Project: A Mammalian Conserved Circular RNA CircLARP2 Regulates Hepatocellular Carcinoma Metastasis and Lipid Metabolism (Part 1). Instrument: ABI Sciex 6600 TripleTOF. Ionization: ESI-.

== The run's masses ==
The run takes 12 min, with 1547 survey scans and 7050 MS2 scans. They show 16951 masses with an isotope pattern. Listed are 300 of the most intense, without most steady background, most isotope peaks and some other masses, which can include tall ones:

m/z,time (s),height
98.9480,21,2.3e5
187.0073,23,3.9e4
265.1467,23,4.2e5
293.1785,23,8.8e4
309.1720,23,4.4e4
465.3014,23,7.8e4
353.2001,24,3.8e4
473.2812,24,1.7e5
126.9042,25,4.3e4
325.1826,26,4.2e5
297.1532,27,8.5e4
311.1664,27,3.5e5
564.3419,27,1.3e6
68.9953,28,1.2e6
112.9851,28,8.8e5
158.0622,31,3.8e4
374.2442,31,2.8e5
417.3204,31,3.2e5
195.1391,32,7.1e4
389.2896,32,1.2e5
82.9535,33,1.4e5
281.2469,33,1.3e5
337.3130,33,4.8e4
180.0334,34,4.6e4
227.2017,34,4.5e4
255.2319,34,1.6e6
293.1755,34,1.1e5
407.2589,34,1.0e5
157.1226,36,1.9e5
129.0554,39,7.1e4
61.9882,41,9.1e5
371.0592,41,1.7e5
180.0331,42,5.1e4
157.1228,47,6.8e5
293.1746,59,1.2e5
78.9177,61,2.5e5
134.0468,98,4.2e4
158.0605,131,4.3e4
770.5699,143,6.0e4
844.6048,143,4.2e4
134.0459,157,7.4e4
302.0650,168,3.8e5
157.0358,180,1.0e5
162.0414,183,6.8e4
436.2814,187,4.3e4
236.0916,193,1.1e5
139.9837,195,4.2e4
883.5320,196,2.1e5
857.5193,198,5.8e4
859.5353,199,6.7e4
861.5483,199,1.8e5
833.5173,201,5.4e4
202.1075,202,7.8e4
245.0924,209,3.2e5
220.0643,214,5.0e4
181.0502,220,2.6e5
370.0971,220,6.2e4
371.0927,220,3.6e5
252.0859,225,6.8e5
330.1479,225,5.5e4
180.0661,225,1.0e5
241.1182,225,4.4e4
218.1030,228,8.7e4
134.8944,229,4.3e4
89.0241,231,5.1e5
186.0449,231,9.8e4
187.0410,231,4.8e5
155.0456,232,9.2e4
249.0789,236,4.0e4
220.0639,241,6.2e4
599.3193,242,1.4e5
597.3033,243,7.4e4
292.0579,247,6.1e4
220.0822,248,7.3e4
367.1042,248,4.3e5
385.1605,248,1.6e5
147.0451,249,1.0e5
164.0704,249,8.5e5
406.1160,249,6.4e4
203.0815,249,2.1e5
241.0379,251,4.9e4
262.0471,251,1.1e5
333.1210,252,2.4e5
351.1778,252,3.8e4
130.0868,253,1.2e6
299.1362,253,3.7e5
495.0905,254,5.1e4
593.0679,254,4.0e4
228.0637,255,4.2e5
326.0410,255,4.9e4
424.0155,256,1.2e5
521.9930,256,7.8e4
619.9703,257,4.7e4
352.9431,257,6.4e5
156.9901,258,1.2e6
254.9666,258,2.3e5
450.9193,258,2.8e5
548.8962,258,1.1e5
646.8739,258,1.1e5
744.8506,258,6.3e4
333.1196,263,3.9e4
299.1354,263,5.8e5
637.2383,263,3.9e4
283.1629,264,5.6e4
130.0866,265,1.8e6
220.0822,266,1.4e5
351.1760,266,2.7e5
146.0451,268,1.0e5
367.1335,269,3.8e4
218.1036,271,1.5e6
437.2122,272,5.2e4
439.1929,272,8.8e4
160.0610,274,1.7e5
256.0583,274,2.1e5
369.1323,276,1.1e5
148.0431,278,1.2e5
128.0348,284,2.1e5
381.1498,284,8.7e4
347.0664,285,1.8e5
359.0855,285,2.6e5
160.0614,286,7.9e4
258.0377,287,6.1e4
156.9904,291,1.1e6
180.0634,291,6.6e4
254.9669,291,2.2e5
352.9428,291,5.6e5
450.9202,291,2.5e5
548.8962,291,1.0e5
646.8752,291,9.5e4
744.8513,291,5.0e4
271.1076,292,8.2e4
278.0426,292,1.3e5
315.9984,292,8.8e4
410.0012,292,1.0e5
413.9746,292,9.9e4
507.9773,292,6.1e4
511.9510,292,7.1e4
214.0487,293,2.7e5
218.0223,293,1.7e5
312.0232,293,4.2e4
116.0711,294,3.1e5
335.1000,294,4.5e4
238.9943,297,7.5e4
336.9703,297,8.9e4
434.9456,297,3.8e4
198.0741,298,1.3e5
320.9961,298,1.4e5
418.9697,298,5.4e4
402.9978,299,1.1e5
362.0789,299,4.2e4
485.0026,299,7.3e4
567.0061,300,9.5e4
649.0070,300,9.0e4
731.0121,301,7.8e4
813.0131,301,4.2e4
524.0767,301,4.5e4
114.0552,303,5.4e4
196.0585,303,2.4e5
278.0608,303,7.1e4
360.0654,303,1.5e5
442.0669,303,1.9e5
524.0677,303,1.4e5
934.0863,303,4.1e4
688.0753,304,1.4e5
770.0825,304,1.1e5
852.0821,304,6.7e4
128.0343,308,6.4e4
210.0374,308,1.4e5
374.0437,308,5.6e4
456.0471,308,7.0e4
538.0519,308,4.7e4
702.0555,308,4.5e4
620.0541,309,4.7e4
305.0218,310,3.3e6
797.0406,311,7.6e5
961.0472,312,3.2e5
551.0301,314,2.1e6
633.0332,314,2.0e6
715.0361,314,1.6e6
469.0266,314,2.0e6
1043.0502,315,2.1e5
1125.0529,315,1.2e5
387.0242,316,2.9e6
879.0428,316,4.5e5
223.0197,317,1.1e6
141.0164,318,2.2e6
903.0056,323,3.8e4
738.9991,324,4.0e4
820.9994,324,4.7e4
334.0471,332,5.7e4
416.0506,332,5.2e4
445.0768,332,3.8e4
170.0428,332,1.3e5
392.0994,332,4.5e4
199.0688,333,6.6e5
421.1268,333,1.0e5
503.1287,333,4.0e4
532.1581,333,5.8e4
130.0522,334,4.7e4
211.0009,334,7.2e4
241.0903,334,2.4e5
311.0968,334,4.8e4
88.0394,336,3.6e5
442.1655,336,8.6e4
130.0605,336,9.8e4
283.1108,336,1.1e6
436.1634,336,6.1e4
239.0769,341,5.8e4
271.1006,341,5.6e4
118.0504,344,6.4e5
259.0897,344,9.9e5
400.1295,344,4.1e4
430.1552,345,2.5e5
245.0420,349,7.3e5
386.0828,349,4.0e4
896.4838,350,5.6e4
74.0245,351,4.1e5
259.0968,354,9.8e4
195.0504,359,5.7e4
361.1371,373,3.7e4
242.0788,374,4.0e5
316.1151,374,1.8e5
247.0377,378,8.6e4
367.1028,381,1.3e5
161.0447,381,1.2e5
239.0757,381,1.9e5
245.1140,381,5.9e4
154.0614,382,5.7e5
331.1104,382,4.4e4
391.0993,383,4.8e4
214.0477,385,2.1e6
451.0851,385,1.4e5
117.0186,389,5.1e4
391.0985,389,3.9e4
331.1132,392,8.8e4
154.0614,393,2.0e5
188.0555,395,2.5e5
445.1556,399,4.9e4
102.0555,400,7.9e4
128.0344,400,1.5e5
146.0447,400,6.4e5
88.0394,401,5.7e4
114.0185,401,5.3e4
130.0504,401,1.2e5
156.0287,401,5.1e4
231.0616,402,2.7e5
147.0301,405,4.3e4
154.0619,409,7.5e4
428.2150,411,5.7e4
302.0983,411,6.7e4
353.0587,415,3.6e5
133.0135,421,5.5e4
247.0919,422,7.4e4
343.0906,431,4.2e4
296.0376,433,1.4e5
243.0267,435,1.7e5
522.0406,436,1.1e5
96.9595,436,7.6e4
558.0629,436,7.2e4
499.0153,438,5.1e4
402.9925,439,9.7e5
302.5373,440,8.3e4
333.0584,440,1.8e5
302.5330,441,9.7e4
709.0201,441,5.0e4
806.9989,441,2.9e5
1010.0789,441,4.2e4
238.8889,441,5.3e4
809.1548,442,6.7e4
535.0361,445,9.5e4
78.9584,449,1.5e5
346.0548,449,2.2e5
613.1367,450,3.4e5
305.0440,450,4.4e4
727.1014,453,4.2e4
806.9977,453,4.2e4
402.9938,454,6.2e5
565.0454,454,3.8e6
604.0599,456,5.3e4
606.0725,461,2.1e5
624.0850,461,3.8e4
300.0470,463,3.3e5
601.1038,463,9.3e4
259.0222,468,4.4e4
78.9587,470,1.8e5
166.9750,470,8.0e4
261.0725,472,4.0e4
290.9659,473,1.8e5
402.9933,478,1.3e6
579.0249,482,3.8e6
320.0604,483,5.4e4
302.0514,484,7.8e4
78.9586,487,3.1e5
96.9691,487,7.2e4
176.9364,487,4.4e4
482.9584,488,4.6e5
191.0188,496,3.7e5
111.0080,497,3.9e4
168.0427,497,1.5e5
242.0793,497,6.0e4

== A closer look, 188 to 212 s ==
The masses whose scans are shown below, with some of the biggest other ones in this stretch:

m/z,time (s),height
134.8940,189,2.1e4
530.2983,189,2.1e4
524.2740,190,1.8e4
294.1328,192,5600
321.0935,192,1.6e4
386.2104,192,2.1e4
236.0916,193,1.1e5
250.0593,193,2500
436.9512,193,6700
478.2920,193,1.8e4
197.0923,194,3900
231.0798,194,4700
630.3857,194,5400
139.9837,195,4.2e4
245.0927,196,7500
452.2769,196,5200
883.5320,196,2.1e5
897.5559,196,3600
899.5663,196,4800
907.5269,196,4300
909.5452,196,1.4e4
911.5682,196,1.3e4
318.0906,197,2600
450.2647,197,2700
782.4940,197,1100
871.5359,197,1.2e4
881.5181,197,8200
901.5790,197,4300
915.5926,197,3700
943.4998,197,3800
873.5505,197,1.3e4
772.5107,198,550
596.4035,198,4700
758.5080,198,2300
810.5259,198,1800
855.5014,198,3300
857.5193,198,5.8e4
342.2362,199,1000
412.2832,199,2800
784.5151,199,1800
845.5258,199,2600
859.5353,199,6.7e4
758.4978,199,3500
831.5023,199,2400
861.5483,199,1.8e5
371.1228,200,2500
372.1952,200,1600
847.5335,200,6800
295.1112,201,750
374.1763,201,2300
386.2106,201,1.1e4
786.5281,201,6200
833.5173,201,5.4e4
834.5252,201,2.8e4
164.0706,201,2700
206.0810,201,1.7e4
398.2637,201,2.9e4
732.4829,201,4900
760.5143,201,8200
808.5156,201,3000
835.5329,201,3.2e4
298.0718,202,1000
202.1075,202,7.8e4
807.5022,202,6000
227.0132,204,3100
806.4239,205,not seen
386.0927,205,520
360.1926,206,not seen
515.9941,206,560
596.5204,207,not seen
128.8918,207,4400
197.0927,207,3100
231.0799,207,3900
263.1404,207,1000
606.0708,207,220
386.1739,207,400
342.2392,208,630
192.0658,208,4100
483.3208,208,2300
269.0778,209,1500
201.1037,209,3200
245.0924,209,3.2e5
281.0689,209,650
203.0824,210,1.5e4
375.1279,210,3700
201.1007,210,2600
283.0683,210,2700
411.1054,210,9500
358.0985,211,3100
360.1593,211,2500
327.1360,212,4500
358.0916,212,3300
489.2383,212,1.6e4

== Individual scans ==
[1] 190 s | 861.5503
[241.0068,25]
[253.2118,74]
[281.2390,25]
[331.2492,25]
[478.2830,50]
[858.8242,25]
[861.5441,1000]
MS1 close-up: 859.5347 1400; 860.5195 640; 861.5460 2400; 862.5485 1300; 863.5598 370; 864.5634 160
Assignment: Tentative composition C45H82O13P-.
Assigned peaks: 331.2492: C18H35O5- | 861.5441: C45H82O13P- (precursor)

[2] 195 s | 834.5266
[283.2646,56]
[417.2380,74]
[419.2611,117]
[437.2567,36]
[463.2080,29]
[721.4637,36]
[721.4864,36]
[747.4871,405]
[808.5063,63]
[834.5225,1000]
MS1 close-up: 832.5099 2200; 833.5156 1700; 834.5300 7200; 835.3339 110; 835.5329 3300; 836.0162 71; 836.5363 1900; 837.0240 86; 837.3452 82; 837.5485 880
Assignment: Tentative composition C46H77NO10P-.

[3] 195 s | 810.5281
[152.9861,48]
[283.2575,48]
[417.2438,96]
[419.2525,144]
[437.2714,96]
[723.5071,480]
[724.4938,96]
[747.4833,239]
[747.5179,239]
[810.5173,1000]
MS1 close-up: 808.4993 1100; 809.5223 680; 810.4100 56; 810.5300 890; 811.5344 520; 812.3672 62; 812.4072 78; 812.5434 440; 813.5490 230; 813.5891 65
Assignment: The ion is C44H77NO10P-.

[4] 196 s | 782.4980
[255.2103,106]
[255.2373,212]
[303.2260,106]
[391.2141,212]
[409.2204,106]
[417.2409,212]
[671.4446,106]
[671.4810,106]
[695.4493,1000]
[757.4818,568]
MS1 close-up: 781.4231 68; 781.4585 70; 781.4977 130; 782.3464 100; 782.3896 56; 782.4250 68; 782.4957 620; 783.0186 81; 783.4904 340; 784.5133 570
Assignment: Tentative composition C42H73NO10P-.

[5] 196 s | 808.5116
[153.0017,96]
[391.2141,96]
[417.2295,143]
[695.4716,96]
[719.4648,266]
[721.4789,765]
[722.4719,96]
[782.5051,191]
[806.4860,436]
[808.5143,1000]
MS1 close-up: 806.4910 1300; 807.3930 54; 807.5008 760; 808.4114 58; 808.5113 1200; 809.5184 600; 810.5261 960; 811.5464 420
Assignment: Likely the lipid PS 36:2 (C42H78NO10P, [M+Na-2H]-). Another ion of the same compound would help confirm this.

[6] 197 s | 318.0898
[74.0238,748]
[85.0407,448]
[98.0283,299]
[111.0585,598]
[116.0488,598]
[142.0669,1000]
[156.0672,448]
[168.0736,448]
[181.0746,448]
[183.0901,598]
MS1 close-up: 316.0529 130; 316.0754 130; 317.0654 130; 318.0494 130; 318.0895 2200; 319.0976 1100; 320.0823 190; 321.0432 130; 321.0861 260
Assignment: Low-mass fragments fit 142.0669 C10H8N-, 85.0407 C3H5N2O-, 74.0238 C2H4NO2-. Possible markers: 74.0238 (glycinate).

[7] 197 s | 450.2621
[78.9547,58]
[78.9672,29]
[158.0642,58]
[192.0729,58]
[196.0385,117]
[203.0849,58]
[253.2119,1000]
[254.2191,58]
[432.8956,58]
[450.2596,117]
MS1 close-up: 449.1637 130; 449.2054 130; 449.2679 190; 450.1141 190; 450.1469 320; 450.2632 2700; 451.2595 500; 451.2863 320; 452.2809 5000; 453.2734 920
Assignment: The ion is C21H41NO7P-. This scan alone may not settle the call.

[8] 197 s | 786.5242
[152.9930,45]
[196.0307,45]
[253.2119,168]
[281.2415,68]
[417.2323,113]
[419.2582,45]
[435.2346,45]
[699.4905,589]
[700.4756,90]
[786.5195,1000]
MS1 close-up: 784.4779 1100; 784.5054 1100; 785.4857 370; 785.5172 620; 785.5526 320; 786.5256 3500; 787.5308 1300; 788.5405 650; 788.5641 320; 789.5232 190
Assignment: Elutes with scan 5, and the two masses fit one molecule, C42H78NO10P, as [M+Na-2H]- there and [M-H]- here. From this scan alone: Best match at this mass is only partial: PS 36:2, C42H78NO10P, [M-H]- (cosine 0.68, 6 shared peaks). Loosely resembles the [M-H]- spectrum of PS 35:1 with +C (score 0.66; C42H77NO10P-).

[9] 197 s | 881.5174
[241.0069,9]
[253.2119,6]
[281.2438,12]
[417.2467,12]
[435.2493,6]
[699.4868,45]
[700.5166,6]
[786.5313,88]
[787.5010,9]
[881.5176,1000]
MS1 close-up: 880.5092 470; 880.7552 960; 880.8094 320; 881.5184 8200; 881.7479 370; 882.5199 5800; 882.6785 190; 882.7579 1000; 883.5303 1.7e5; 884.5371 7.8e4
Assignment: Tentatively the lipid PI 38:6 (C47H79O13P, [M-H]-).

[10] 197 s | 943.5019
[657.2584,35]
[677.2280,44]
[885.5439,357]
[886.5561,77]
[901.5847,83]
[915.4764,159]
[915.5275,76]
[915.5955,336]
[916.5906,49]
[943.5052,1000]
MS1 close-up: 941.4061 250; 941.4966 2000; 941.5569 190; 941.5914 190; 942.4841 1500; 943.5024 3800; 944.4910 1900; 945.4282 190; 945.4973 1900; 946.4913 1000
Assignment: Tentative composition C49H81ClO13P-. Another ion of the same compound would help confirm this.

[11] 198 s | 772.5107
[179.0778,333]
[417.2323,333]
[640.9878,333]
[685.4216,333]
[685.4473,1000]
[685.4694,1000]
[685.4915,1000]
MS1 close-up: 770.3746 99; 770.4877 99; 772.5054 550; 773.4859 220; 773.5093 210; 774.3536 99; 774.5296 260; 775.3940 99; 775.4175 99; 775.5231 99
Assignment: Tentative composition C41H75NO10P-.

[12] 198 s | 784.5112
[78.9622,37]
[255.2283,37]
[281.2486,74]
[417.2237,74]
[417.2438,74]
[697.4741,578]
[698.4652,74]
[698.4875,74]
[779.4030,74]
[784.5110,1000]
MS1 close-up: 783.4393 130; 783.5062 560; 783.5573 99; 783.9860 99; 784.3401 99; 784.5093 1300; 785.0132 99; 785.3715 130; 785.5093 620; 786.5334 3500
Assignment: Tentative composition C42H75NO10P-.

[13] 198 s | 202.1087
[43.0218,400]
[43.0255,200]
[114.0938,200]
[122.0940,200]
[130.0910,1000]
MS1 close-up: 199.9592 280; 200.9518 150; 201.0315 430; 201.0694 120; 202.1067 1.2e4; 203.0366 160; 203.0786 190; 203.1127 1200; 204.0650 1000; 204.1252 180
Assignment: The ion is C9H16NO4-. This scan alone may not settle the call. Much of the strong signal is not assigned to this ion.

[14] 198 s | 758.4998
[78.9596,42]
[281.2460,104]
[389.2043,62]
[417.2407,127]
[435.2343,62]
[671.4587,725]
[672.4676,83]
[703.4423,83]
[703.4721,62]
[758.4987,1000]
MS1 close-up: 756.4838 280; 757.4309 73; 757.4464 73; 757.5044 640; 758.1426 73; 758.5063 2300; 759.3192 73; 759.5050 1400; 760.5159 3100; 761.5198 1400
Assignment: Tentative composition C40H73NO10P-.

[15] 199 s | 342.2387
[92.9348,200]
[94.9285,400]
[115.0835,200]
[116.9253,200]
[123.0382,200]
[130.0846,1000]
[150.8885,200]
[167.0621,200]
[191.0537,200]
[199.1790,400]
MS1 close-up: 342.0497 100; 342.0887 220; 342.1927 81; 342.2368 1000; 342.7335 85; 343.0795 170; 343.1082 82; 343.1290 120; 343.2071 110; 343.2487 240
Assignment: The ion is C17H32N3O4-. This scan alone may not settle the call.

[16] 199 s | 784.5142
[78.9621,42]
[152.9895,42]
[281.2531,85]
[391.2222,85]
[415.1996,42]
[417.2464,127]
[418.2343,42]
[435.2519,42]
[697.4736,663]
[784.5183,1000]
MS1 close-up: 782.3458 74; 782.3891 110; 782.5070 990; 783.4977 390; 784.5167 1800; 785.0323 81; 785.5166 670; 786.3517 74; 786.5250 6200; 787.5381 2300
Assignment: The ion is C42H75NO10P-.

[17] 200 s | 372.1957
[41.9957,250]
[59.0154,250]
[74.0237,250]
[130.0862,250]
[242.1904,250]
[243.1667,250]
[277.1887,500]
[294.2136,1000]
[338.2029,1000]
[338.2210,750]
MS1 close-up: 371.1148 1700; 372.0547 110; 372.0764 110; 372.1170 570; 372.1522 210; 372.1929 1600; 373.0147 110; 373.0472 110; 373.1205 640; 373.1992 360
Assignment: Low-mass fragments fit 74.0237 C2H4NO2-. Possible markers: 74.0237 (glycinate).

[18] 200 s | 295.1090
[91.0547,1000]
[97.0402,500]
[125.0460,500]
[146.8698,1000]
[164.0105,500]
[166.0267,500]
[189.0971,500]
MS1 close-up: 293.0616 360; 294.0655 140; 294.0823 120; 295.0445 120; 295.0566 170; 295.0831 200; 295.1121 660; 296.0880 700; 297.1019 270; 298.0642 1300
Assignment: Tentative composition C17H15N2O3-. Much of the strong signal is not assigned to this ion.

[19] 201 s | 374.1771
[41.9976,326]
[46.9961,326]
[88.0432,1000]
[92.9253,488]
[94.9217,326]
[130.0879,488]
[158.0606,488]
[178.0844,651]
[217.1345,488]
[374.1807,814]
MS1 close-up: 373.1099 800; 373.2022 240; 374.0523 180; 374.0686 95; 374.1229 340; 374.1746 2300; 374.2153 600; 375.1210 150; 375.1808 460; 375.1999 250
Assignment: Unknown.

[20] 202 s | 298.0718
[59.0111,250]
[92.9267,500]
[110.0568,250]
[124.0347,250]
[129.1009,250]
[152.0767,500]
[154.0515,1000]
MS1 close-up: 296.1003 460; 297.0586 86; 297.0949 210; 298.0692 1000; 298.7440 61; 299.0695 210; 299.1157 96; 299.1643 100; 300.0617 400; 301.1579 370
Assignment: Tentative composition C16H12NO5-. Another ion of the same compound would help confirm this. Much of the strong signal is not assigned to this ion.

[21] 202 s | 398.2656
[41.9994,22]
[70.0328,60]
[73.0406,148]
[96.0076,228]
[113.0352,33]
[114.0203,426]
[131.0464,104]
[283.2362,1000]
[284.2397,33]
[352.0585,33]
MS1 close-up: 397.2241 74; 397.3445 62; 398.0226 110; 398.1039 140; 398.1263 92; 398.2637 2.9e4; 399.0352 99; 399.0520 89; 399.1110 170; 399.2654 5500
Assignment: The ion is C20H36N3O5-.

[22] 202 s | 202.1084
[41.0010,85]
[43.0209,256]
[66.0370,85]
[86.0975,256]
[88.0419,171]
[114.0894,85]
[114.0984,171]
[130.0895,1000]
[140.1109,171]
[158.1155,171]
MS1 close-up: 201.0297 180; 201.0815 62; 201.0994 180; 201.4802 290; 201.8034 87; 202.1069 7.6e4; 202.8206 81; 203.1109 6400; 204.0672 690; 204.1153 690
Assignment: Tentative composition C9H16NO4-. This scan alone may not settle the call. Much of the strong signal is not assigned to this ion.

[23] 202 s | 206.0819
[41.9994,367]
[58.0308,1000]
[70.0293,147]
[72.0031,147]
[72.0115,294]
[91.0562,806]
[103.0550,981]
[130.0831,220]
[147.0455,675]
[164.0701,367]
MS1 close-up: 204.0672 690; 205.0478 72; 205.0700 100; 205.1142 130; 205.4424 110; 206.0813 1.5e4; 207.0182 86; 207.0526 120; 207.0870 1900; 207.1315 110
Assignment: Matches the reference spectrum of N-acetylphenylalanine. Formula C11H13NO3, ion [M-H]-, structure CC(=O)NC(Cc1ccccc1)C(=O)O. Stereochemistry is not determined.
Assigned peaks: 41.9994: CNO- cyanate | 58.0308: C2H4NO- | 70.0293: C3H4NO- | 91.0562: C7H7- (piece *Cc1ccccc1) | 103.0550: C8H7- | 147.0455: C9H7O2- (piece *C(Cc1ccccc1)C(=O)O)

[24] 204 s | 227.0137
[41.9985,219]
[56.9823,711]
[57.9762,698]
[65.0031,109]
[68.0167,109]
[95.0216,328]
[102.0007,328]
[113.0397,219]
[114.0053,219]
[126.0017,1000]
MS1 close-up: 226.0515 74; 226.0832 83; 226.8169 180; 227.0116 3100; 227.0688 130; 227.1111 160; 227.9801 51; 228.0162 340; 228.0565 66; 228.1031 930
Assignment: C8H7N2O4S-; most likely C8H8N2O4S as [M-H]-. No structure assigned. Class: Carboxylic acids and derivatives.
Assigned peaks: 41.9985: CNO- | 57.9762: CNS- | 65.0031: C4HO- | 102.0007: C3H4NOS- | 126.0017: C5H4NOS-

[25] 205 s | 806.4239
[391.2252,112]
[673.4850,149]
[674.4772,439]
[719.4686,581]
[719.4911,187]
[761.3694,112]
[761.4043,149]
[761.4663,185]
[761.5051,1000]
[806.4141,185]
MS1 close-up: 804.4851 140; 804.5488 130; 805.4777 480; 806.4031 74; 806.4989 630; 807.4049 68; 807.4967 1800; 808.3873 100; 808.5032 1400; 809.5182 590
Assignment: Neutral losses: CH3NO to 761.4043, C2H7N to 761.3694.

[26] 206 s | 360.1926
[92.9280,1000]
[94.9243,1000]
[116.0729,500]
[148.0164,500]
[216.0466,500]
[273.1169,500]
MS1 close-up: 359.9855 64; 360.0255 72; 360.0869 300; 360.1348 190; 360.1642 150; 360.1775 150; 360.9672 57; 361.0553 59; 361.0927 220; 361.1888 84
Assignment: Tentative composition C19H26N3O4-. Another ion of the same compound would help confirm this. Much of the strong signal is not assigned to this ion.

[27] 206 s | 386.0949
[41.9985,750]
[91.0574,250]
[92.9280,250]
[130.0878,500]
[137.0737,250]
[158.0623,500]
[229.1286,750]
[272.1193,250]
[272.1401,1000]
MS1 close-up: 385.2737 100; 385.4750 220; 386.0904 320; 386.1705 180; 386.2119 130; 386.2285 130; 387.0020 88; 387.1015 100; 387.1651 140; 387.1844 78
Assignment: Tentative formulas, best first: C16H21ClN3O4S-, score 0.11.

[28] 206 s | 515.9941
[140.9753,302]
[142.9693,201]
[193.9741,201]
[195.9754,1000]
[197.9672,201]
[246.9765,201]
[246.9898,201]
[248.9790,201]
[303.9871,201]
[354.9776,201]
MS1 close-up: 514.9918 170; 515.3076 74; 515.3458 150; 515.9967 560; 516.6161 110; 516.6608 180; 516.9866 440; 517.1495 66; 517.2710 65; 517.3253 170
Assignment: Likely inorganic or metal-containing ion. The spectrum may be mixed.

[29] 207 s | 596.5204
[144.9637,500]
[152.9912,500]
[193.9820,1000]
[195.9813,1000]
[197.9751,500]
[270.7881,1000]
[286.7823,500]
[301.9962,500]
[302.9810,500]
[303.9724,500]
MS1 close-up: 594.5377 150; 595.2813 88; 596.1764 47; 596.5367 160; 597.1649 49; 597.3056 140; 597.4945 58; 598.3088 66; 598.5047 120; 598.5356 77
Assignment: Likely inorganic or metal-containing ion.

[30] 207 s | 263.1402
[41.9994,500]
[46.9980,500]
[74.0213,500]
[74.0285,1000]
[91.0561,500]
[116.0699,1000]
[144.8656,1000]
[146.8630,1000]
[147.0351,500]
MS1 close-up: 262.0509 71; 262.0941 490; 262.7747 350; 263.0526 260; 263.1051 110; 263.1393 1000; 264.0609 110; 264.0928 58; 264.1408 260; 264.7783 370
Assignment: The ion is C14H19N2O3-. This scan alone may not settle the call. Much of the strong signal is not assigned to this ion.

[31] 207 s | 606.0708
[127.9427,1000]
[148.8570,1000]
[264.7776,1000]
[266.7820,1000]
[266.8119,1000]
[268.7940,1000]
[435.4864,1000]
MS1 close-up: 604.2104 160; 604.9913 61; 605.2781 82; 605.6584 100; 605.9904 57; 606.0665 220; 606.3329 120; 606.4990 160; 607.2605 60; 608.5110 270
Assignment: Likely inorganic or metal-containing ion. The spectrum may be mixed.

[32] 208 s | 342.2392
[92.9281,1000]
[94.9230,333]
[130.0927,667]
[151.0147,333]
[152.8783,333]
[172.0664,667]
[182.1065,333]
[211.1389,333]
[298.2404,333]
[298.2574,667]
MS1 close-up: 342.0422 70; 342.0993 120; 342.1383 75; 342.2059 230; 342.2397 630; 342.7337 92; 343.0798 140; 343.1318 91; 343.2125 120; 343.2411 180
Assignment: The ion is C17H32N3O4-. This scan alone may not settle the call. Much of the strong signal is not assigned to this ion. The spectrum may be mixed.

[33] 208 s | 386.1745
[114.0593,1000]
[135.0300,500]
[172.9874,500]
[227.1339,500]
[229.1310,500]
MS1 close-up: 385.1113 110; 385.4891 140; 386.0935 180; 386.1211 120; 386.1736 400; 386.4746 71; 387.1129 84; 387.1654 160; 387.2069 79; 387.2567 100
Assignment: Tentative composition C20H24N3O5-. Another ion of the same compound would help confirm this. Much of the strong signal is not assigned to this ion. The spectrum may be mixed.

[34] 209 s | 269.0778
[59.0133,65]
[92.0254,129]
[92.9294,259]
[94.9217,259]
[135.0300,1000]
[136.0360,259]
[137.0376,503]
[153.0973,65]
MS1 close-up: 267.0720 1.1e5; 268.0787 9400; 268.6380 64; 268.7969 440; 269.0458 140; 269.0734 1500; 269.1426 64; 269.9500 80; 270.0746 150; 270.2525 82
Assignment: Neutral losses: C5H8O4 to 137.0376. Low-mass fragments fit 59.0133 C2H3O2-.

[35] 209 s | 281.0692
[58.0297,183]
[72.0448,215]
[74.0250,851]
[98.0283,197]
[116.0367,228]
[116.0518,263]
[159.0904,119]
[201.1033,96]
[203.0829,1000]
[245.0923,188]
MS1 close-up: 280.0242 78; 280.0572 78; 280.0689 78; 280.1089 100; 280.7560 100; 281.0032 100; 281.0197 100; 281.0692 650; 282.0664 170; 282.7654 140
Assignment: The ion is C13H14ClN2O3-. Class: Carboxylic acids and derivatives.
Assigned peaks: 58.0297: C2H4NO- | 72.0448: C3H6NO- | 74.0250: C2H4NO2- | 116.0367: C4H6NO3- | 116.0518: C8H6N- | 201.1033: C12H13N2O- | 203.0829: C11H11N2O2- | 245.0923: C13H13N2O3-

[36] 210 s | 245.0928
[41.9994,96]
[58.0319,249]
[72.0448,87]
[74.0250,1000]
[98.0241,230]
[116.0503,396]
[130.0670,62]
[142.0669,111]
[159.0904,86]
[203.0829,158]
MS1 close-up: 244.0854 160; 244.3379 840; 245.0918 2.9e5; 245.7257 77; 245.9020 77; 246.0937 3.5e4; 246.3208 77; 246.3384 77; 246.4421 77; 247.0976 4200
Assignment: N-Acetyltryptophan, C13H14N2O3, [M-H]-, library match (level 2). SMILES CC(O)=NC(Cc1c[nH]c2ccccc12)C(=O)O Isomers are not excluded. Compound class: Organic acids and derivatives > Carboxylic acids and derivatives.
Assigned peaks: 72.0448: C3H6NO- | 74.0250: C2H4NO2- glycinate | 98.0241: C4H4NO2- | 116.0503: C8H6N- (piece *c1c[nH]c2ccccc12) | 130.0670: C9H8N- (piece *Cc1c[nH]c2ccccc12) | 142.0669: C10H8N- | 203.0829: C11H11N2O2-

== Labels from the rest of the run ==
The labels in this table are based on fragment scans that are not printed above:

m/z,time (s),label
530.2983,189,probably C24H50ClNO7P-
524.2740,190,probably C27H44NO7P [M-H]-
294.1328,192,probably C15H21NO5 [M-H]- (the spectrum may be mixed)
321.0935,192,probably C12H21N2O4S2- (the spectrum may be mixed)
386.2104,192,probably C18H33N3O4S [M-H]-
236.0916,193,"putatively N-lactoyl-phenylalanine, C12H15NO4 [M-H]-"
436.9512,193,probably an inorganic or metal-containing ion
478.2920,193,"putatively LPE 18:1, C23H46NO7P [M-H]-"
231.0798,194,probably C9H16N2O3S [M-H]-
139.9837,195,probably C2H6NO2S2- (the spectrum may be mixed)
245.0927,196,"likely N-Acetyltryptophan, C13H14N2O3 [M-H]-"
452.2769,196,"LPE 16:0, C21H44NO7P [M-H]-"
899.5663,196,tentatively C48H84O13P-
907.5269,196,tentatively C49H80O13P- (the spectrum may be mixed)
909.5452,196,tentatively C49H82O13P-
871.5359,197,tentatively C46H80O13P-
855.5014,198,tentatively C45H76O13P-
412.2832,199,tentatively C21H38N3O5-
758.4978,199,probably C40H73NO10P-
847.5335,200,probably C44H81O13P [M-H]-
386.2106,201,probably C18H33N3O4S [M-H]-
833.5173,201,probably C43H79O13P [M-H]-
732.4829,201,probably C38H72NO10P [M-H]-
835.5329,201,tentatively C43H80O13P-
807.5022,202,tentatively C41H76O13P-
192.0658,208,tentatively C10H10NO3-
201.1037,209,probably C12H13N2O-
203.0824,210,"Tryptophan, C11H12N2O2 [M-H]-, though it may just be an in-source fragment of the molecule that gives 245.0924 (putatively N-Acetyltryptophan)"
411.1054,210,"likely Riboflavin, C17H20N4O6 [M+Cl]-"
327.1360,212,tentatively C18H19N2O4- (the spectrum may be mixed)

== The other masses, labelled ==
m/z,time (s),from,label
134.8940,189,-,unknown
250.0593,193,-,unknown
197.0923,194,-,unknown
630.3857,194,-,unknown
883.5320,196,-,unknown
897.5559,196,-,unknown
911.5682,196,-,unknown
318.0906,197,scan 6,unknown
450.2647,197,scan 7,probably C21H41NO7P-
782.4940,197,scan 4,tentatively C42H73NO10P-
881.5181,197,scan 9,"tentatively PI 38:6, C47H79O13P [M-H]-"
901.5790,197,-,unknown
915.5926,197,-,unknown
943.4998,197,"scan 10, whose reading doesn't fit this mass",unknown
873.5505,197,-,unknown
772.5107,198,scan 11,tentatively C41H75NO10P-
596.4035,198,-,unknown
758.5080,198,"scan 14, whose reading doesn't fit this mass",unknown
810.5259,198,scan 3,C44H77NO10P-
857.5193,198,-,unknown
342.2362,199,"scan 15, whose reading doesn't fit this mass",unknown
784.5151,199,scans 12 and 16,tentatively C42H75NO10P-
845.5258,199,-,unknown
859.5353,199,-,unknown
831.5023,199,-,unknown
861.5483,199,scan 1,tentatively C45H82O13P-
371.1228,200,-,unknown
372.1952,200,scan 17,unknown
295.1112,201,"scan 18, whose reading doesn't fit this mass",unknown
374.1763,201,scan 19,unknown
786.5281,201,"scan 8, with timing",probably [M-H]- of the molecule that gives 808.5156 (likely PS 36:2)
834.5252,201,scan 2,tentatively C46H77NO10P-
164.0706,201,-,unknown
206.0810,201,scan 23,"putatively N-acetylphenylalanine, C11H13NO3 [M-H]-"
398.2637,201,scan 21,probably C20H36N3O5-
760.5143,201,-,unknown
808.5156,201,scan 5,"likely PS 36:2, C42H78NO10P [M+Na-2H]-"
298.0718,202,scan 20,tentatively C16H12NO5- (the spectrum may be mixed)
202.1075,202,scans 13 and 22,probably C9H16NO4- (the spectrum may be mixed)
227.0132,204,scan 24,probably C8H8N2O4S [M-H]-
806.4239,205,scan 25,unknown
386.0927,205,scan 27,unknown
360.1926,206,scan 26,"tentatively C19H26N3O4- (the spectrum may be mixed) (not in the survey scan, so doubtful)"
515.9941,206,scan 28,probably an inorganic or metal-containing ion
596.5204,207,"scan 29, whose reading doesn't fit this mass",unknown
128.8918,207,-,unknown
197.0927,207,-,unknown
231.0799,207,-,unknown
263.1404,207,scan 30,probably C14H19N2O3- (the spectrum may be mixed)
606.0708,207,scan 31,probably an inorganic or metal-containing ion
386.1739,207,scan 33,tentatively C20H24N3O5- (the spectrum may be mixed)
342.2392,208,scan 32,probably C17H32N3O4- (the spectrum may be mixed)
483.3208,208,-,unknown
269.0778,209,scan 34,unknown
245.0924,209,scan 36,"putatively N-Acetyltryptophan, C13H14N2O3 [M-H]-"
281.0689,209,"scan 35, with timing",probably [M+Cl]- of the molecule that gives 245.0924 (putatively N-Acetyltryptophan)
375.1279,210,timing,probably [M-H]- of the molecule that gives 411.1054 (likely Riboflavin)
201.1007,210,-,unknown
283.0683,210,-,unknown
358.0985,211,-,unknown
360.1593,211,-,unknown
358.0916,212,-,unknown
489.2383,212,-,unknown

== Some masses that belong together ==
- At 201 s, 2 masses probably come from one molecule, likely PS 36:2 (C42H78NO10P): 808.5156 [M+Na-2H]- and 786.5281 [M-H]-.
- At 209 s, 2 masses probably come from one molecule, putatively N-Acetyltryptophan (C13H14N2O3): 245.0924 [M-H]- and 281.0689 [M+Cl]-.
- At 210 s, 2 masses probably come from one molecule, likely Riboflavin (C17H20N4O6): 411.1054 [M+Cl]- and 375.1279 [M-H]-.